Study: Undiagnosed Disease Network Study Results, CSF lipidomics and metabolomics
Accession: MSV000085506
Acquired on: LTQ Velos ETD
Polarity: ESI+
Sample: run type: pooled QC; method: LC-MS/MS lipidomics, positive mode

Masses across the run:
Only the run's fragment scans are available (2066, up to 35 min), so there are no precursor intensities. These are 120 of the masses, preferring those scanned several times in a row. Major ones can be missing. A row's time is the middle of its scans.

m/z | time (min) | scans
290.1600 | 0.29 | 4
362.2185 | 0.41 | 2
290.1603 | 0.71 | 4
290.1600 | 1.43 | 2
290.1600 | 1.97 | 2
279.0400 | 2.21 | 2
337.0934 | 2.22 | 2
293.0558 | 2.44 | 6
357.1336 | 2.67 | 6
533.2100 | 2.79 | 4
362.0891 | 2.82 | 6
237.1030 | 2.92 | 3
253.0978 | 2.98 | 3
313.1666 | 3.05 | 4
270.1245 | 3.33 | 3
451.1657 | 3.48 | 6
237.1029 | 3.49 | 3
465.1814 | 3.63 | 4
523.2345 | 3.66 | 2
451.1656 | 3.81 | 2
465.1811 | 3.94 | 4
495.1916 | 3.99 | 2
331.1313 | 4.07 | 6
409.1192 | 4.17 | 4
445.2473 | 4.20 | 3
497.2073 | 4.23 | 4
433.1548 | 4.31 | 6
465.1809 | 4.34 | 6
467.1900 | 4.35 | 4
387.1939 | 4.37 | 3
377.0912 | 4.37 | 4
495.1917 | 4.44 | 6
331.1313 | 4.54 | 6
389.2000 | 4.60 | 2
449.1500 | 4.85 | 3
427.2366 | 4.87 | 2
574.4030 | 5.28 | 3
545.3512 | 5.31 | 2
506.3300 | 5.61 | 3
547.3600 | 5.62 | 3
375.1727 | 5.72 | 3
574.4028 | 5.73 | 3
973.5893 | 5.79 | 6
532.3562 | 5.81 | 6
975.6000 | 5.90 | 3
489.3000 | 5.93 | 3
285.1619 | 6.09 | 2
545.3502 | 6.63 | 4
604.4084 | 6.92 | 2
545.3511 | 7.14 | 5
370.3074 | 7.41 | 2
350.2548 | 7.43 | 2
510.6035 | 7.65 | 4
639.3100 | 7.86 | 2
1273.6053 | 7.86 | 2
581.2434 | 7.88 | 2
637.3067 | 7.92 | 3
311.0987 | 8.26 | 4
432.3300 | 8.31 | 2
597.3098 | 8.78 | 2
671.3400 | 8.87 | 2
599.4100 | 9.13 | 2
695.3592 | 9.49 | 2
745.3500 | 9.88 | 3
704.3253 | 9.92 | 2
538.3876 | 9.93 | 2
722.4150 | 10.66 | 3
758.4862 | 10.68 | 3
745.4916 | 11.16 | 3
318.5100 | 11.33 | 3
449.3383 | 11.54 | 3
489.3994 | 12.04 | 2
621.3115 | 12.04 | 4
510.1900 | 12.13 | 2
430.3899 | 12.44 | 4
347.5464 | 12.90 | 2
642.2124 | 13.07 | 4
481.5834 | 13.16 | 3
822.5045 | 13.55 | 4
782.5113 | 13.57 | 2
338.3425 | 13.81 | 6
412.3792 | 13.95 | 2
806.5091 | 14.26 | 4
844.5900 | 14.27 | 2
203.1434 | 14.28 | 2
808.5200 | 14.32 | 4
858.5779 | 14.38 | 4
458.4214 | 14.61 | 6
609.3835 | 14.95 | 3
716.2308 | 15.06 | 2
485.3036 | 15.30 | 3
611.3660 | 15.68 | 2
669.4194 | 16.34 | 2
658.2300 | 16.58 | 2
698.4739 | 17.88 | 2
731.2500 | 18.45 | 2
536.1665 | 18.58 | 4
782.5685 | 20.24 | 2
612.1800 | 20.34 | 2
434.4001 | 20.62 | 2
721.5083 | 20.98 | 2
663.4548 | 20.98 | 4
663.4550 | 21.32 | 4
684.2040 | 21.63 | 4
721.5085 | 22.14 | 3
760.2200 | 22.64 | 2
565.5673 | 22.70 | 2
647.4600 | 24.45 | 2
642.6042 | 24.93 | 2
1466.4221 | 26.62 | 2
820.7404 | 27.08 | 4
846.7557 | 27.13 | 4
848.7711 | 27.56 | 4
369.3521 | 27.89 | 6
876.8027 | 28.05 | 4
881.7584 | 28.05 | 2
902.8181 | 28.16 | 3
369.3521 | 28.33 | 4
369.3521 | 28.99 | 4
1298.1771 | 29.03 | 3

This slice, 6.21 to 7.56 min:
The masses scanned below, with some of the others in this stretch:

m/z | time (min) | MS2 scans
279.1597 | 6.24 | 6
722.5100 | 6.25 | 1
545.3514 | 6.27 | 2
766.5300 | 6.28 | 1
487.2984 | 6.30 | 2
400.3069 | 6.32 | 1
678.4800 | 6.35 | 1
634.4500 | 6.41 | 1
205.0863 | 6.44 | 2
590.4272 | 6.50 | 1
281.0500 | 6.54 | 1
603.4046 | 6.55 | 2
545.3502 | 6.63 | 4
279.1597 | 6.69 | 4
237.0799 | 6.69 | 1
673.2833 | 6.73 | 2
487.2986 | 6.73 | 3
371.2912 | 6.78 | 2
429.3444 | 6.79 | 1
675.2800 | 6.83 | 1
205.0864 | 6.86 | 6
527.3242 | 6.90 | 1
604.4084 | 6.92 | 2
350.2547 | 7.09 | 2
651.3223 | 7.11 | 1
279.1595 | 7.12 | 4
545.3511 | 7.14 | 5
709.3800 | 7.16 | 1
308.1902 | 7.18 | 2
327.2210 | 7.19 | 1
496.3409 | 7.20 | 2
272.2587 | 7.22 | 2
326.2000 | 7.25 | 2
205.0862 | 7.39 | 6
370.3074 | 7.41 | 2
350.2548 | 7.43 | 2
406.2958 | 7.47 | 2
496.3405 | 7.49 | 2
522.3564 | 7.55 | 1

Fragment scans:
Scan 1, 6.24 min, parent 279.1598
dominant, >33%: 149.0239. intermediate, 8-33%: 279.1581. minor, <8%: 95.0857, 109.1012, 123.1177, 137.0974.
[M+H]+ of C16H22O4; a weak lead is Dibutyl phthalate, CCCCOC(=O)c1ccccc1C(=O)OCCCC or something close to it. Confidence 0.51. Likely class: Benzene and substituted derivatives.
Assigned peaks:
  m/z 149.0239 C8H5O3+
  m/z 279.1581 C16H23O4+ precursor

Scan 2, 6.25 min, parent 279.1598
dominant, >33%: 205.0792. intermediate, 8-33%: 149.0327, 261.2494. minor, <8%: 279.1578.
The ion is C16H23O4+. This scan alone may not settle the call. Some main peaks are unassigned, so the spectrum may be mixed.

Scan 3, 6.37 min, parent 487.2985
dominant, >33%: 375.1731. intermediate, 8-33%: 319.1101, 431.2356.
[M+H]+ of C29H43O4P; best candidate, uncertain: CC(C)(C)c1cc2c(c(C(C)(C)C)c1)OP(=O)(O)Oc1c(cc(C(C)(C)C)cc1C(C)(C)C)C2. Confidence 0.54. Likely class: Organic phosphoric acids and derivatives.
Assigned peaks:
  m/z 319.1101 C17H20O4P+
  m/z 375.1731 C21H28O4P+
  m/z 431.2356 C25H36O4P+ (loss of C4H8)
Ranked candidates for C29H43O4P [M+H]+:
  CC(C)(C)c1cc2c(c(C(C)(C)C)c1)OP(=O)(O)Oc1c(cc(C(C)(C)C)cc1C(C)(C)C)C2 (54%)
  CC(C)(C)c1ccc2c(C(C)(C)C)c1Cc1c(C(C)(C)C)ccc(c1C(C)(C)C)OP(=O)(O)O2 (4%)
  COP1(=O)Oc2c(cc(C(C)(C)C)cc2C(C)(C)C)-c2cc(C(C)(C)C)cc(C(C)(C)C)c2O1 (4%)
  CC(C)(C)c1cc2c(c(C(C)(C)C)c1)Cc1c(cc(C(C)(C)C)cc1C(C)(C)C)OP(=O)(O)O2 (4%)
  other (34%)

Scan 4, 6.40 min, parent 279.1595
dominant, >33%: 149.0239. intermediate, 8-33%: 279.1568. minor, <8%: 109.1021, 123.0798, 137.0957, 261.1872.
[M+H]+ of C16H22O4; a weak lead is Dibutyl phthalate, CCCCOC(=O)c1ccccc1C(=O)OCCCC or something close to it. Confidence 0.51. Likely class: Benzene and substituted derivatives.
Assigned peaks:
  m/z 149.0239 C8H5O3+
  m/z 279.1568 C16H23O4+ precursor

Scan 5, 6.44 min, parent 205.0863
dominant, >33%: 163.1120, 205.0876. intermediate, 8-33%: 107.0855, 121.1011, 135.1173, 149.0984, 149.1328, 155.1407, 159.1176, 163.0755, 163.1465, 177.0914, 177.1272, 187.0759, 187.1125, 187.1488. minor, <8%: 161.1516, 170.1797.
Ion formula probably C12H13O3+. This scan alone may not settle the call.

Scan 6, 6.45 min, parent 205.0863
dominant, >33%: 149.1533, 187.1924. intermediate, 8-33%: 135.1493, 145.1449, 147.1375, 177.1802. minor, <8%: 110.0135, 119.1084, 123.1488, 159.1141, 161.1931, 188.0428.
Ion formula probably C12H13O3+. This scan alone may not settle the call. Some main peaks are unassigned, so the spectrum may be mixed.

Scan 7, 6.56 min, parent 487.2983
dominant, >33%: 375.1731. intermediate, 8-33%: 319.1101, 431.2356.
[M+H]+ of C29H43O4P; best candidate, uncertain: CC(C)(C)c1cc2c(c(C(C)(C)C)c1)OP(=O)(O)Oc1c(cc(C(C)(C)C)cc1C(C)(C)C)C2. Confidence 0.53. Likely class: Organic phosphoric acids and derivatives.
Assigned peaks:
  m/z 319.1101 C17H20O4P+
  m/z 375.1731 C21H28O4P+
  m/z 431.2356 C25H36O4P+ (loss of C4H8)
Ranked candidates for C29H43O4P [M+H]+:
  CC(C)(C)c1cc2c(c(C(C)(C)C)c1)OP(=O)(O)Oc1c(cc(C(C)(C)C)cc1C(C)(C)C)C2 (53%)
  CC(C)(C)c1ccc2c(C(C)(C)C)c1Cc1c(C(C)(C)C)ccc(c1C(C)(C)C)OP(=O)(O)O2 (4%)
  COP1(=O)Oc2c(cc(C(C)(C)C)cc2C(C)(C)C)-c2cc(C(C)(C)C)cc(C(C)(C)C)c2O1 (4%)
  CC(C)(C)c1cc2c(c(C(C)(C)C)c1)Cc1c(cc(C(C)(C)C)cc1C(C)(C)C)OP(=O)(O)O2 (4%)
  other (35%)

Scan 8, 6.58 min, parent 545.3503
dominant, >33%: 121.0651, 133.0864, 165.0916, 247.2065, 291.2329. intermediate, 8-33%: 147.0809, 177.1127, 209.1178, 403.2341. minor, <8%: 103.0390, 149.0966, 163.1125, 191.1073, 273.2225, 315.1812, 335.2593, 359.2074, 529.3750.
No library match. Formula: undetermined. Small ions: 165.0916 C10H13O2+, 149.0966 C10H13O+, 133.0864 C6H13O3+, 121.0651 C8H9O+, 103.0390 C4H7O3+. Commonly read as 133.0864 (polyethylene glycol unit), though other structures fit.

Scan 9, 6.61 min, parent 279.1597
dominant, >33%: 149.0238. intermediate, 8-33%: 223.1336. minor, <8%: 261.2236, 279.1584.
[M+H]+ of C16H22O4; a weak lead is Dibutyl phthalate, CCCCOC(=O)c1ccccc1C(=O)OCCCC or something close to it. Confidence 0.51. Likely class: Benzene and substituted derivatives.
Assigned peaks:
  m/z 149.0238 C8H5O3+
  m/z 223.1336 C13H19O3+ (loss of C3H4O)
  m/z 279.1584 C16H23O4+ precursor

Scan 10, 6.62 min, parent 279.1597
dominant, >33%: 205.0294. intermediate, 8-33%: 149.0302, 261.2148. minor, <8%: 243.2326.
The ion is C16H23O4+. This scan alone may not settle the call. Some main peaks are unassigned, so the spectrum may be mixed.

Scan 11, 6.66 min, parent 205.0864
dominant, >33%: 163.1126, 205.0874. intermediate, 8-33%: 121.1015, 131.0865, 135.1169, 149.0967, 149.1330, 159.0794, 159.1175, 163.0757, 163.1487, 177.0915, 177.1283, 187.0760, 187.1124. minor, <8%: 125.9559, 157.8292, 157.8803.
Ion formula probably C12H13O3+. This scan alone may not settle the call.

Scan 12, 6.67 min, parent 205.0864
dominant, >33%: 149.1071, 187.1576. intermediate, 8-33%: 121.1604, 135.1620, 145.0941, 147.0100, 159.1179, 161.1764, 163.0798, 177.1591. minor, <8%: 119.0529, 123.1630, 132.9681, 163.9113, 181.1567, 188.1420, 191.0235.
Ion formula probably C12H13O3+. This scan alone may not settle the call. Some main peaks are unassigned, so the spectrum may be mixed.

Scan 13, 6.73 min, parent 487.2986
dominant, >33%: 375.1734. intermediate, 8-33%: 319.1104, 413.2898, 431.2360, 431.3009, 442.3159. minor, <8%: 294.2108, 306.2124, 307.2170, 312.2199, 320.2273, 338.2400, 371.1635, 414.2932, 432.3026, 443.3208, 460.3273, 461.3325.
C29H44O4P+; most likely C29H43O4P as [M+H]+. No structure assigned. Confidence 0.87. Likely class: Organic phosphoric acids and derivatives. This scan alone may not settle the call.
Assigned peaks:
  m/z 319.1104 C17H20O4P+
  m/z 375.1734 C21H28O4P+
  m/z 431.2360 C25H36O4P+ (loss of C4H8)
Ranked candidates for C29H43O4P [M+H]+:
  CC(C)(C)c1cc2c(c(C(C)(C)C)c1)OP(=O)(O)Oc1c(cc(C(C)(C)C)cc1C(C)(C)C)C2 (43%)
  CC(C)(C)c1ccc2c(C(C)(C)C)c1Cc1c(C(C)(C)C)ccc(c1C(C)(C)C)OP(=O)(O)O2 (3%)
  COP1(=O)Oc2c(cc(C(C)(C)C)cc2C(C)(C)C)-c2cc(C(C)(C)C)cc(C(C)(C)C)c2O1 (3%)
  CC(C)(C)c1cc2c(c(C(C)(C)C)c1)Cc1c(cc(C(C)(C)C)cc1C(C)(C)C)OP(=O)(O)O2 (3%)
  other (48%)

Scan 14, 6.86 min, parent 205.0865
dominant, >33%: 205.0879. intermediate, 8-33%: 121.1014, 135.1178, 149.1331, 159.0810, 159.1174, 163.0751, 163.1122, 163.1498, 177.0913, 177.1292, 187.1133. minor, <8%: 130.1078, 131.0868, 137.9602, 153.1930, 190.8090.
The ion is C12H13O3+. This scan alone may not settle the call.

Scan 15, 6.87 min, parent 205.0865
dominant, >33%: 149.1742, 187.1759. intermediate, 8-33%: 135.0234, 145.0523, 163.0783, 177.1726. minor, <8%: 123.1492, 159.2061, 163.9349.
Ion formula probably C12H13O3+. This scan alone may not settle the call. Some main peaks are unassigned, so the spectrum may be mixed.

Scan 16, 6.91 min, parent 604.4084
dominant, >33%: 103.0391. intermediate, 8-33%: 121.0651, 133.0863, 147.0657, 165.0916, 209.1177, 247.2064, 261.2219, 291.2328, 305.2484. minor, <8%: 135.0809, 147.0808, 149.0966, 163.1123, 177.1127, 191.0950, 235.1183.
[M+NH4]+ of C31H54O10; best candidate, uncertain: CCCCCCCCCc1ccc(OCCOCCOCCOCCOCCOCCOCCOCC(=O)O)cc1. Confidence 0.64.
Assigned peaks:
  m/z 103.0391 C4H7O3+
  m/z 121.0651 C8H9O+
  m/z 133.0863 C6H13O3+
  m/z 147.0657 C6H11O4+
  m/z 147.0808 C10H11O+
  m/z 149.0966 C10H13O+
  m/z 165.0916 C10H13O2+
  m/z 177.1127 C8H17O4+
  m/z 209.1177 C12H17O3+
  m/z 247.2064 C17H27O+
  m/z 261.2219 C18H29O+
  m/z 291.2328 C19H31O2+
  m/z 305.2484 C20H33O2+
Ranked candidates for C31H54O10 [M+NH4]+:
  CCCCCCCCCc1ccc(OCCOCCOCCOCCOCCOCCOCCOCC(=O)O)cc1 (64%)
  CCC(C)CCC(CC)c1ccc(OCCOCCOCCOCCOCCOCCOCCOCC(=O)O)cc1 (6%)
  other (30%)

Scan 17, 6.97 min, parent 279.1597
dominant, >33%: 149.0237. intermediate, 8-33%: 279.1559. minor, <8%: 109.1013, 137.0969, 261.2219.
[M+H]+ of C16H22O4; a weak lead is Dibutyl phthalate, CCCCOC(=O)c1ccccc1C(=O)OCCCC or something close to it. Confidence 0.51. Likely class: Benzene and substituted derivatives.
Assigned peaks:
  m/z 149.0237 C8H5O3+

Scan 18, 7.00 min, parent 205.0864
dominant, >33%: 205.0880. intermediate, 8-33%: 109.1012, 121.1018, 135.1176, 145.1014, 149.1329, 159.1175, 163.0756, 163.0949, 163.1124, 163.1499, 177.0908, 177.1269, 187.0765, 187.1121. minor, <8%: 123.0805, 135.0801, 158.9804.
Ion formula probably C12H13O3+. This scan alone may not settle the call.

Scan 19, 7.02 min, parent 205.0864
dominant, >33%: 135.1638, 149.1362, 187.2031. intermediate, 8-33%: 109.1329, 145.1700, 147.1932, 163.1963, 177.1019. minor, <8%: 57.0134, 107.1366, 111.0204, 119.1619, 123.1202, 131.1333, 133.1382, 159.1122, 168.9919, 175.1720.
Ion formula probably C12H13O3+. This scan alone may not settle the call. Some main peaks are unassigned, so the spectrum may be mixed.

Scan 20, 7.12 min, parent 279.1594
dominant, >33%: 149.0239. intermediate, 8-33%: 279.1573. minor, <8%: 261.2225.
C16H23O4+; most likely C16H22O4 as [M+H]+. No structure assigned. Confidence 0.89. Likely class: Benzene and substituted derivatives. This scan alone may not settle the call.
Assigned peaks:
  m/z 149.0239 C8H5O3+
  m/z 279.1573 C16H23O4+ precursor

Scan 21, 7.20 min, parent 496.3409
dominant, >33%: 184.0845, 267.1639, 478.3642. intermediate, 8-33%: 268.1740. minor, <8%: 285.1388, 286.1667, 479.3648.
Ion formula probably C24H51NO7P+. This scan alone may not settle the call.

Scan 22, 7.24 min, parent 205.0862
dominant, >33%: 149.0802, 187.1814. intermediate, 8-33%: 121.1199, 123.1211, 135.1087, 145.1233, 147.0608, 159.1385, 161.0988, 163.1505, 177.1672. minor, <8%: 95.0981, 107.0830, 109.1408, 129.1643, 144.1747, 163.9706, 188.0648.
Ion formula probably C12H13O3+. This scan alone may not settle the call. Some main peaks are unassigned, so the spectrum may be mixed.

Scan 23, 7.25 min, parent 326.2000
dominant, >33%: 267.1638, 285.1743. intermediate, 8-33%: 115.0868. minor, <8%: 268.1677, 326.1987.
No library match. Tentative formulas, best first: C17H29ClN3O+ 0.13. Small ions: 115.0868 C5H11N2O+.

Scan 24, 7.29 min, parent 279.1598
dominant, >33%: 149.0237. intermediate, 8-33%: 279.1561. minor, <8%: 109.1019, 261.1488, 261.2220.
[M+H]+ of C16H22O4; a weak lead is Dibutyl phthalate, CCCCOC(=O)c1ccccc1C(=O)OCCCC or something close to it. Confidence 0.51. Likely class: Benzene and substituted derivatives.
Assigned peaks:
  m/z 149.0237 C8H5O3+

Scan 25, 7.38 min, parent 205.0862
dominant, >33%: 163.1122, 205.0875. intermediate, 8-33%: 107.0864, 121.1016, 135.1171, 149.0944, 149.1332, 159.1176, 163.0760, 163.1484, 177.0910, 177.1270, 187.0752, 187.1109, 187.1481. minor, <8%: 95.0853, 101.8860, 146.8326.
Ion formula probably C12H13O3+. This scan alone may not settle the call.

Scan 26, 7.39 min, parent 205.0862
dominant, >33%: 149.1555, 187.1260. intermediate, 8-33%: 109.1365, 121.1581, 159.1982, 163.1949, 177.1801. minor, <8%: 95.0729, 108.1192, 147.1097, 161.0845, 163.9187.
Ion formula probably C12H13O3+. This scan alone may not settle the call. Some main peaks are unassigned, so the spectrum may be mixed.

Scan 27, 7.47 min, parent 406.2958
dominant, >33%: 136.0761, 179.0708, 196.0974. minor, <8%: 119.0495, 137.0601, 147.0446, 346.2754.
Likely methyl 3-(4-hydroxyphenyl)-2-(tetradecanoylamino)propanoate, CCCCCCCCCCCCCC(=O)NC(Cc1ccc(O)cc1)C(=O)OC or a close isomer (C24H39NO4, [M+H]+). Confidence 0.72. Likely class: Carboxylic acids and derivatives.
Assigned peaks:
  m/z 136.0761 C8H10NO+
  m/z 137.0601 C8H9O2+
  m/z 179.0708 C10H11O3+
  m/z 196.0974 C10H14NO3+

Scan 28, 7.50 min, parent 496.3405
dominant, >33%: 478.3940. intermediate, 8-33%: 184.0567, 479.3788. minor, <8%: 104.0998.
Ion formula probably C24H51NO7P+. This scan alone may not settle the call. Some main peaks are unassigned, so the spectrum may be mixed.

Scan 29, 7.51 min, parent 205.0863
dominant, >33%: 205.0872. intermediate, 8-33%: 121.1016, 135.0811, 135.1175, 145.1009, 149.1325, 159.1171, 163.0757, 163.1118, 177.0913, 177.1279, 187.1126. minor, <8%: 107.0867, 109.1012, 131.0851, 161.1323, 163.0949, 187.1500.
Ion formula probably C12H13O3+. This scan alone may not settle the call.

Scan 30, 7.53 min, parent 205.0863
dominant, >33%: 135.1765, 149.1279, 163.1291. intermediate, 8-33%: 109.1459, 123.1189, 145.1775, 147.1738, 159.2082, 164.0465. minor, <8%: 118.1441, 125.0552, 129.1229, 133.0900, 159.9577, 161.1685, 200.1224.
Ion formula probably C12H13O3+. This scan alone may not settle the call. Some main peaks are unassigned, so the spectrum may be mixed.

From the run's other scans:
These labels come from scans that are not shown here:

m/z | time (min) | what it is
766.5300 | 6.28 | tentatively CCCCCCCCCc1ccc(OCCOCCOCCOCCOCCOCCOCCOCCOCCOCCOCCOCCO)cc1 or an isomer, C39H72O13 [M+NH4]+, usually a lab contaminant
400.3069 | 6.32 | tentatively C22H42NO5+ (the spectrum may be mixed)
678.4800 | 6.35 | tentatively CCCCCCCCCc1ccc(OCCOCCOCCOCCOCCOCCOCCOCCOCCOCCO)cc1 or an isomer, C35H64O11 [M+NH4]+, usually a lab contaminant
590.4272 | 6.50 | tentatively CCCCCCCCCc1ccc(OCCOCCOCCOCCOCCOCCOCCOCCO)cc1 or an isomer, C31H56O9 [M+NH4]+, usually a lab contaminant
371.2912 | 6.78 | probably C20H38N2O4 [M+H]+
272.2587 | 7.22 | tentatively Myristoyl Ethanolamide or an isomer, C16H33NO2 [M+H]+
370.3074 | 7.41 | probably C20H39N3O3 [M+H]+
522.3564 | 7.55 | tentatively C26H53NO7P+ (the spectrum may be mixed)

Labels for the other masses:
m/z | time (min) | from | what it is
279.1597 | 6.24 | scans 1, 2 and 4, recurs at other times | tentatively Dibutyl phthalate or an isomer, C16H22O4 [M+H]+, usually a lab contaminant (perhaps background, or a peak's tail)
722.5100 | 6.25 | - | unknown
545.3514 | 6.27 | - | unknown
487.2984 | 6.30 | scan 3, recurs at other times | tentatively CC(C)(C)c1cc2c(c(C(C)(C)C)c1)OP(=O)(O)Oc1c(cc(C(C)(C)C)cc1C(C)(C)C)C2, C29H43O4P [M+H]+, usually a lab contaminant (perhaps background, or a peak's tail)
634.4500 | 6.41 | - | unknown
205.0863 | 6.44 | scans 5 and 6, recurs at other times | tentatively C12H13O3+ (perhaps background, or a peak's tail)
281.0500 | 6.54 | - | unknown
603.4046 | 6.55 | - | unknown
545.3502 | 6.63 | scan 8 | unknown
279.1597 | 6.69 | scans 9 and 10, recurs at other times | tentatively Dibutyl phthalate or an isomer, C16H22O4 [M+H]+, usually a lab contaminant (perhaps background, or a peak's tail)
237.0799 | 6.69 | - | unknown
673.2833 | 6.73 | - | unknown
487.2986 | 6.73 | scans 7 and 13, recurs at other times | tentatively CC(C)(C)c1cc2c(c(C(C)(C)C)c1)OP(=O)(O)Oc1c(cc(C(C)(C)C)cc1C(C)(C)C)C2, C29H43O4P [M+H]+, usually a lab contaminant (perhaps background, or a peak's tail)
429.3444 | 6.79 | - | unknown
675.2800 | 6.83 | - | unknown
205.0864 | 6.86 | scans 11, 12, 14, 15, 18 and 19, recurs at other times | tentatively C12H13O3+ (perhaps background, or a peak's tail)
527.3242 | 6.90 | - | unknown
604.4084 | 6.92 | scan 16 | tentatively CCCCCCCCCc1ccc(OCCOCCOCCOCCOCCOCCOCCOCC(=O)O)cc1, C31H54O10 [M+NH4]+, usually a lab contaminant
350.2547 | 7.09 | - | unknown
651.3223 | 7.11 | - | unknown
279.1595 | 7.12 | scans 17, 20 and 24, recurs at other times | tentatively Dibutyl phthalate or an isomer, C16H22O4 [M+H]+, usually a lab contaminant (perhaps background, or a peak's tail)
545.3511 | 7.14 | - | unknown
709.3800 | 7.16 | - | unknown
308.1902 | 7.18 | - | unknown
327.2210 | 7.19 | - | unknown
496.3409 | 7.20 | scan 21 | tentatively C24H51NO7P+
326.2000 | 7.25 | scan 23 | unknown
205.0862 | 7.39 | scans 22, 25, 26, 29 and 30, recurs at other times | tentatively C12H13O3+ (the spectrum may be mixed) (perhaps background, or a peak's tail)
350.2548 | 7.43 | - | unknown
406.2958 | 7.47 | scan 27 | likely methyl 3-(4-hydroxyphenyl)-2-(tetradecanoylamino)propanoate or an isomer, C24H39NO4 [M+H]+
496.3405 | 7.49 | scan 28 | tentatively C24H51NO7P+ (the spectrum may be mixed)